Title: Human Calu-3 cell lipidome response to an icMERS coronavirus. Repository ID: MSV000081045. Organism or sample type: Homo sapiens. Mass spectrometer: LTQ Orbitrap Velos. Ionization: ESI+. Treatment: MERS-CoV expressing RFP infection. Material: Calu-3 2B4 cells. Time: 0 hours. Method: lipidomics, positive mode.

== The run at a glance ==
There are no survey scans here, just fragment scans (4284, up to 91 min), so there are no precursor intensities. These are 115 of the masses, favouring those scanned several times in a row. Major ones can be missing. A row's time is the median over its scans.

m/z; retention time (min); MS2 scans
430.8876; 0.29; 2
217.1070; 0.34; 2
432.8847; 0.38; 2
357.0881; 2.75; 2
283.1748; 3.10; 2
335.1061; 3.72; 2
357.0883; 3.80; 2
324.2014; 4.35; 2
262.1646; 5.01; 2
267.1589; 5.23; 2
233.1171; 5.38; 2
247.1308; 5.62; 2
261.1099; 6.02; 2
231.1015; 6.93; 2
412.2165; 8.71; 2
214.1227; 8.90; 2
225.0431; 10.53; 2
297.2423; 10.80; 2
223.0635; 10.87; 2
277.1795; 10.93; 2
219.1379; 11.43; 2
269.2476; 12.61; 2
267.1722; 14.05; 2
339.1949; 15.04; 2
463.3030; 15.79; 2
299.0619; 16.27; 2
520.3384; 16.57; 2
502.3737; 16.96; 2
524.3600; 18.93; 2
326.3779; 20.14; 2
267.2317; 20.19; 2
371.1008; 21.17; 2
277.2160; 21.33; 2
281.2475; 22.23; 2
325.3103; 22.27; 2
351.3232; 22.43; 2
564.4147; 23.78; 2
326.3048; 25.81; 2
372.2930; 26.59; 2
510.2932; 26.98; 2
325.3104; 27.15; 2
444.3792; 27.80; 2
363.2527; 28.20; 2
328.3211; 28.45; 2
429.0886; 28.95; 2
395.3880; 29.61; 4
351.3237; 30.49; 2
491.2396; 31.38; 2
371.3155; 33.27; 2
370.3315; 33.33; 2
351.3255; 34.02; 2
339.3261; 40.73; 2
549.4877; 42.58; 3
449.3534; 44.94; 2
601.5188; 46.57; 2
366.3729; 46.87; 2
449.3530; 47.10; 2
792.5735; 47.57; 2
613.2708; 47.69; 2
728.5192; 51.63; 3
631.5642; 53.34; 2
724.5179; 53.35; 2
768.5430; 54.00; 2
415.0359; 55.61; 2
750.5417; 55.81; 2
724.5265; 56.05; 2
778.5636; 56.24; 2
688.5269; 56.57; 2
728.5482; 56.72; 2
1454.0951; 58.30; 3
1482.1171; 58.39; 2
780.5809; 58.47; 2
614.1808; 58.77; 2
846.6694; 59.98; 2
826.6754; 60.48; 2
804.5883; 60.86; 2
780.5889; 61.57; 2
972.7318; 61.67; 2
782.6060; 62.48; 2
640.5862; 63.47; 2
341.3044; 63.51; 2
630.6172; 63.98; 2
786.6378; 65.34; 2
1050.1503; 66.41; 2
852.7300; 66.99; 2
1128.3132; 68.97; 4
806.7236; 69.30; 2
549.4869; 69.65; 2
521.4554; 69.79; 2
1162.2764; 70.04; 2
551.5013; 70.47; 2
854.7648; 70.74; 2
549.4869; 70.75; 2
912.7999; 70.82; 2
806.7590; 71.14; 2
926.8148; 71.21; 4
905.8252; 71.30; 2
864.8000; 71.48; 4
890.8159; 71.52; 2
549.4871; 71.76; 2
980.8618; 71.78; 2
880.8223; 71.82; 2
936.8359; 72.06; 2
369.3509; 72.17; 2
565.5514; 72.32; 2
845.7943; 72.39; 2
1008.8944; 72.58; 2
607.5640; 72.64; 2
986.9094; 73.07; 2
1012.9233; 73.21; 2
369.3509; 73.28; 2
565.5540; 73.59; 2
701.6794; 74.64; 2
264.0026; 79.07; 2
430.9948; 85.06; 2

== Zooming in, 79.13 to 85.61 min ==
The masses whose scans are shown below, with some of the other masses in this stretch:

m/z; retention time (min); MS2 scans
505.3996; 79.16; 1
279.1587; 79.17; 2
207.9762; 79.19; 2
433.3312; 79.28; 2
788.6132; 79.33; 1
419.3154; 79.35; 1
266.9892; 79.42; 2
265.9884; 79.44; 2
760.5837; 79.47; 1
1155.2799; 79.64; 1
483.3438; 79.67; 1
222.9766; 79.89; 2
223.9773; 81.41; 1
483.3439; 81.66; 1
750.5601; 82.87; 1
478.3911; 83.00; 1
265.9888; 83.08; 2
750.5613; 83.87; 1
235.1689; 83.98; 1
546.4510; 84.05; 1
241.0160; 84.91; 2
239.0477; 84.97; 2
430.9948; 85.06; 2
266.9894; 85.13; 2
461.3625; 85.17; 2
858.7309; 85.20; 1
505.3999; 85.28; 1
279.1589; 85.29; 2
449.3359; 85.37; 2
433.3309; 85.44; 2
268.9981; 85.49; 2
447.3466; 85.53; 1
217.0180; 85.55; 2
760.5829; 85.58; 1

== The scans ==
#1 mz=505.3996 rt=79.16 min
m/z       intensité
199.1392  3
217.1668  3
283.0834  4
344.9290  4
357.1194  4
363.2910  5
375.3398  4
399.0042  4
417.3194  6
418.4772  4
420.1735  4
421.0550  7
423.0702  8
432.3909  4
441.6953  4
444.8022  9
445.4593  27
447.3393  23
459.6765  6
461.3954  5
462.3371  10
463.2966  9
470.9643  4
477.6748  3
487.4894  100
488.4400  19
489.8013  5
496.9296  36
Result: Tentative composition C30H53N2O4+. A better scan would help confirm this. Much of the strong signal is not assigned to this ion.

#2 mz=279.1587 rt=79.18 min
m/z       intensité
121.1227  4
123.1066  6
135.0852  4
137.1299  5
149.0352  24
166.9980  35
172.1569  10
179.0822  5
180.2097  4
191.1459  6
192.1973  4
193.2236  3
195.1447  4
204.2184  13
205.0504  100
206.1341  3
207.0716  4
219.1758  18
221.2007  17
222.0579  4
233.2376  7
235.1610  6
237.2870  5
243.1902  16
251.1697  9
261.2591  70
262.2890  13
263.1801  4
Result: Ion formula C16H23O4+; adduct and structure open. A better scan would help confirm this. Much of the strong signal is not assigned to this ion.

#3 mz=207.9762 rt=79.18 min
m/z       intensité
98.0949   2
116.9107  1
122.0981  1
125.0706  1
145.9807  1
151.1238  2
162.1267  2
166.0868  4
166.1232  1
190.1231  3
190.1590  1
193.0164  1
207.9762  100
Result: No formula scored well. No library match.

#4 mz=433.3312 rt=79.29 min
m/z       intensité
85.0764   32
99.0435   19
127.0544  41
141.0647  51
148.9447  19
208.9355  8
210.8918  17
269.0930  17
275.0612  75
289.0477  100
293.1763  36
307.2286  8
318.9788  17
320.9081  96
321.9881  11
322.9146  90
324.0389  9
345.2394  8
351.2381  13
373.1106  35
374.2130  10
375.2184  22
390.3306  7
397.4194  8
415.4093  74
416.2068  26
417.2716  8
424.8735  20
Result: Tentative composition C27H45O4+. Much of the strong signal is not assigned to this ion.

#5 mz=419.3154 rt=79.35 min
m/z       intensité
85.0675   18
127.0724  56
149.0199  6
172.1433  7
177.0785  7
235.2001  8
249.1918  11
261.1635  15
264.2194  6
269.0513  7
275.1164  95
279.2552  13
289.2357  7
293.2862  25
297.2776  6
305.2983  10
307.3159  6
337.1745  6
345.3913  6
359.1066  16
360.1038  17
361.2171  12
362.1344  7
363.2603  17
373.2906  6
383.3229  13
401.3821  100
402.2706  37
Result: Tentative composition C26H43O4+. Much of the strong signal is not assigned to this ion.

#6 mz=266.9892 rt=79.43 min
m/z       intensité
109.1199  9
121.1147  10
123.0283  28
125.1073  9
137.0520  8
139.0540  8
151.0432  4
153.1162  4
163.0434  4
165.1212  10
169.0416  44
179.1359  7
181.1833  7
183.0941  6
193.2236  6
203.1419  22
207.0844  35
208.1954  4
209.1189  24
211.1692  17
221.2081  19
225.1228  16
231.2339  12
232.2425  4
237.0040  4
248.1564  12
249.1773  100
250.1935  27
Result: Likely inorganic or metal-containing ion. A better scan would help confirm this. Estimated probability 0.78.

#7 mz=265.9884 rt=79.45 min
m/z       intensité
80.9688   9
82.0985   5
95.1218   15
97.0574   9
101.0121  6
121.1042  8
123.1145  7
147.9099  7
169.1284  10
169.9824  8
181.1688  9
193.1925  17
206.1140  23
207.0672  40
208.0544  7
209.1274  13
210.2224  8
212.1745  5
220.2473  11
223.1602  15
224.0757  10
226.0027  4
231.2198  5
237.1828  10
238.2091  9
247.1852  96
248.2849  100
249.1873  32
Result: Likely inorganic or metal-containing ion. A better scan would help confirm this. Estimated probability 0.78.

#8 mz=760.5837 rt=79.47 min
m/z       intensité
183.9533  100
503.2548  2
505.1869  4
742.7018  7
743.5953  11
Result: Tentative composition C42H83NO8P+. A better scan would help confirm this. Much of the strong signal is not assigned to this ion.

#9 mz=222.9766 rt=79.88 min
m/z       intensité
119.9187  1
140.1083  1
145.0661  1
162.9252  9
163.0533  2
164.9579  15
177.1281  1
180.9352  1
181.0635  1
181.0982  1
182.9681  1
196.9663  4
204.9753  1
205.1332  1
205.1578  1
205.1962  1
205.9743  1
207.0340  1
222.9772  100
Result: Likely inorganic or metal-containing ion. Estimated probability 0.80.

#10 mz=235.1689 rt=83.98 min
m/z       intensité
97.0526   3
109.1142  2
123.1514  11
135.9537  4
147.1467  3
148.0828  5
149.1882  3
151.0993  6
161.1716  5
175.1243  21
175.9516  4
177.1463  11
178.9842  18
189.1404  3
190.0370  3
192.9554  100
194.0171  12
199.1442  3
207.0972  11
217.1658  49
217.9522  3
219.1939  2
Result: Tentative composition C15H23O2+. A better scan would help confirm this. Much of the strong signal is not assigned to this ion.

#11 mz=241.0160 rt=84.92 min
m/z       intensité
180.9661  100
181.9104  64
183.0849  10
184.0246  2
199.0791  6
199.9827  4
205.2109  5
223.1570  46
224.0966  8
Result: Likely inorganic or metal-containing ion. A better scan would help confirm this. Estimated probability 0.78.

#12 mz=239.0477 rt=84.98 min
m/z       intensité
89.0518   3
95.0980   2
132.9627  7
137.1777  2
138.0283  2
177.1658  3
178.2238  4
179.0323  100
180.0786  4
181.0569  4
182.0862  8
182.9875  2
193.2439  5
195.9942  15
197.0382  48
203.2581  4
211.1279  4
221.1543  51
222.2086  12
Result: Tentative composition C10H11N2O3S+. A better scan would help confirm this. Much of the strong signal is not assigned to this ion.

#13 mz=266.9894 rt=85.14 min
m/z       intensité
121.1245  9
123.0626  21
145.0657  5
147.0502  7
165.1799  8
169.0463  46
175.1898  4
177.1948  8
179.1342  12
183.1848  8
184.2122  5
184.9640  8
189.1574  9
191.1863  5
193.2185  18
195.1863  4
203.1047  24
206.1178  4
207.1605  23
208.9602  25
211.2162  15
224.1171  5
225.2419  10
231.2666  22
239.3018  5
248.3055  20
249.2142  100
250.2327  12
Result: Likely inorganic or metal-containing ion. A better scan would help confirm this. Estimated probability 0.78.

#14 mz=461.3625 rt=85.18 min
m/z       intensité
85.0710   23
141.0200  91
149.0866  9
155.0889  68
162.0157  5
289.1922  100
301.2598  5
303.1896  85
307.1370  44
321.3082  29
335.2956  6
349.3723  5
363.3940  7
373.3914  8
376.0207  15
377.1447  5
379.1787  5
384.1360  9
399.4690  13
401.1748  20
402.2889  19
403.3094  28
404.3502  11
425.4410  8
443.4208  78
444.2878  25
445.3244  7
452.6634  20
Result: Tentative composition C29H49O4+. A better scan would help confirm this. Much of the strong signal is not assigned to this ion.

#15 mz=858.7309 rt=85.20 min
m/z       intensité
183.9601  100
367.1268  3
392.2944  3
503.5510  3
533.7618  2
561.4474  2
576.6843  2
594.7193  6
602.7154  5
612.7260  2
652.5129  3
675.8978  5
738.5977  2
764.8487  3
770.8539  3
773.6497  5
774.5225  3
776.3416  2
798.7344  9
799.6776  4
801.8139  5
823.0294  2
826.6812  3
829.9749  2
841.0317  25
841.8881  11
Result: Tentative composition C50H101NO7P+. This ion alone may not settle the call. Much of the strong signal is not assigned to this ion.

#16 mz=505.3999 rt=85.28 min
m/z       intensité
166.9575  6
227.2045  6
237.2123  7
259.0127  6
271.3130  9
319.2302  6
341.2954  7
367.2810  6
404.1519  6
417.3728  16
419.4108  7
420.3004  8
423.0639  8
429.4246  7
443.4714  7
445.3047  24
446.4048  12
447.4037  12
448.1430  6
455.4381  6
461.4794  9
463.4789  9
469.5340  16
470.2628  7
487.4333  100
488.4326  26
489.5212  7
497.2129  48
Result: Tentative composition C30H53N2O4+. A better scan would help confirm this.

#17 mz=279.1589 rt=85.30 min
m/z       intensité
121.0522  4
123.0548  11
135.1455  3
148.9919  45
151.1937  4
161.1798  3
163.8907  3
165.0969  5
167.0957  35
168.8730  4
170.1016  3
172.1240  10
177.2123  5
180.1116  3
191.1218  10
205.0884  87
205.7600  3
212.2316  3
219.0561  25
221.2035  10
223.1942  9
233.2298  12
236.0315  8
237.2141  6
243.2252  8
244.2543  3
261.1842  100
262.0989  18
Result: Ion formula C16H23O4+; adduct and structure open. A better scan would help confirm this. Much of the strong signal is not assigned to this ion.

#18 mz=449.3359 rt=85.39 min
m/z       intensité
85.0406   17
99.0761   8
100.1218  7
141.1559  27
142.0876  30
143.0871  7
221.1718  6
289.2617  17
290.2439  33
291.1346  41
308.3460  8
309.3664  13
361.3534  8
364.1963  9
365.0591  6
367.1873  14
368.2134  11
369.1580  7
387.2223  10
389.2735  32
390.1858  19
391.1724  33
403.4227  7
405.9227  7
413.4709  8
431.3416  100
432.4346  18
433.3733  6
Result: Tentative composition C26H45N2O4+. A better scan would help confirm this.

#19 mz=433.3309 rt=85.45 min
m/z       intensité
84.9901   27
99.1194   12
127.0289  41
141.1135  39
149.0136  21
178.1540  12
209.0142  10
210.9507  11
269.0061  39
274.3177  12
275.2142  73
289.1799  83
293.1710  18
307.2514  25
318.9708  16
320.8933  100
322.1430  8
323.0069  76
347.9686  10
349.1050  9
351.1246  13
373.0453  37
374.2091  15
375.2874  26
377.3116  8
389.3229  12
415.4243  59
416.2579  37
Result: Tentative composition C27H45O4+. Much of the strong signal is not assigned to this ion.

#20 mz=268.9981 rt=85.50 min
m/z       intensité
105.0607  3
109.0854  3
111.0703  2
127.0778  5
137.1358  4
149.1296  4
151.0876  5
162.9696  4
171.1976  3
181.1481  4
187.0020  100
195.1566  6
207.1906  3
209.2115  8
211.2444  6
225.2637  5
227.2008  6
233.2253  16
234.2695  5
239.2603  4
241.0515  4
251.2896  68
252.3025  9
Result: Likely salt cluster ion: C6H9O6Na4+. A better scan would help confirm this. Estimated probability 0.95.

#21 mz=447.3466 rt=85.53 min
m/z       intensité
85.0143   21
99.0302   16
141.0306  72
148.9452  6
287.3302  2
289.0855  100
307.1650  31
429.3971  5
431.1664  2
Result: Tentative composition C28H47O4+. A better scan would help confirm this. Much of the strong signal is not assigned to this ion.

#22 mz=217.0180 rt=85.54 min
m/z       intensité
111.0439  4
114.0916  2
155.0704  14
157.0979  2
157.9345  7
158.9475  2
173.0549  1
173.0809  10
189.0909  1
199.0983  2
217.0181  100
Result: By mass alone: 111.0439 C6H7O2+. No formula scored well. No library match.

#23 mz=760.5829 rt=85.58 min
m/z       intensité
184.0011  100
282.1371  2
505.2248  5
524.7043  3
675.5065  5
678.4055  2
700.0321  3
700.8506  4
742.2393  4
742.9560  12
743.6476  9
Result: Tentatively the lipid PC 34:1 (C42H82NO8P, [M+H]+). Estimated probability 0.58.
Peak assignments: 184.0011 C3H7NO6P+

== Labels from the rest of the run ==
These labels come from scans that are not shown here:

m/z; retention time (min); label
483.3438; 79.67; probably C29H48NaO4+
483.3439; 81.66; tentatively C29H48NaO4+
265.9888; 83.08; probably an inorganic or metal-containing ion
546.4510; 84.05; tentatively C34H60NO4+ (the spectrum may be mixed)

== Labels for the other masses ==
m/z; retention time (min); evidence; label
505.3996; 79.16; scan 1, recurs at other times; tentatively C30H53N2O4+ (the spectrum may be mixed) (perhaps background, or a peak's tail)
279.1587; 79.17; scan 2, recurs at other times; probably C16H23O4+ (the spectrum may be mixed) (perhaps background, or a peak's tail)
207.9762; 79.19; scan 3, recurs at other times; unknown (perhaps background, or a peak's tail)
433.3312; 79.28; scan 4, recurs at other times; tentatively C27H45O4+ (the spectrum may be mixed) (perhaps background, or a peak's tail)
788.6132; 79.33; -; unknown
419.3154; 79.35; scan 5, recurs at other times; tentatively C26H43O4+ (the spectrum may be mixed) (perhaps background, or a peak's tail)
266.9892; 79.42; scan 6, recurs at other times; probably an inorganic or metal-containing ion (perhaps background, or a peak's tail)
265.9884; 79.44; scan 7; probably an inorganic or metal-containing ion
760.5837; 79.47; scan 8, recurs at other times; tentatively C42H83NO8P+ (the spectrum may be mixed) (perhaps background, or a peak's tail)
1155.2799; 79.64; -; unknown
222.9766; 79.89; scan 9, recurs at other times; probably an inorganic or metal-containing ion (perhaps background, or a peak's tail)
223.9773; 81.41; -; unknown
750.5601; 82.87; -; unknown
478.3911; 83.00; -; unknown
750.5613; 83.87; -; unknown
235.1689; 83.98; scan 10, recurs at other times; tentatively C15H23O2+ (the spectrum may be mixed) (perhaps background, or a peak's tail)
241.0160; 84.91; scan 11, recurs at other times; probably an inorganic or metal-containing ion (perhaps background, or a peak's tail)
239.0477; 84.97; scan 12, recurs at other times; tentatively C10H11N2O3S+ (the spectrum may be mixed) (perhaps background, or a peak's tail)
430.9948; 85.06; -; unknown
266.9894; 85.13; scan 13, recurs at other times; probably an inorganic or metal-containing ion (perhaps background, or a peak's tail)
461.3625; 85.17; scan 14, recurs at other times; tentatively C29H49O4+ (the spectrum may be mixed) (perhaps background, or a peak's tail)
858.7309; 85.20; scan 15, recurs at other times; tentatively C50H101NO7P+ (the spectrum may be mixed) (perhaps background, or a peak's tail)
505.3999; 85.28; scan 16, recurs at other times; tentatively C30H53N2O4+ (perhaps background, or a peak's tail)
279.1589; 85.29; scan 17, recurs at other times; probably C16H23O4+ (the spectrum may be mixed) (perhaps background, or a peak's tail)
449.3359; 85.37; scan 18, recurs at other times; tentatively C26H45N2O4+ (perhaps background, or a peak's tail)
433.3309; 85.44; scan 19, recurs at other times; tentatively C27H45O4+ (the spectrum may be mixed) (perhaps background, or a peak's tail)
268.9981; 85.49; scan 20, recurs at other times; probably a salt cluster ion (perhaps background, or a peak's tail)
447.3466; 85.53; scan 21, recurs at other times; tentatively C28H47O4+ (the spectrum may be mixed) (perhaps background, or a peak's tail)
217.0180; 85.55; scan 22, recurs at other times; unknown (perhaps background, or a peak's tail)
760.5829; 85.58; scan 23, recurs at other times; tentatively PC 34:1, C42H82NO8P [M+H]+ (perhaps background, or a peak's tail)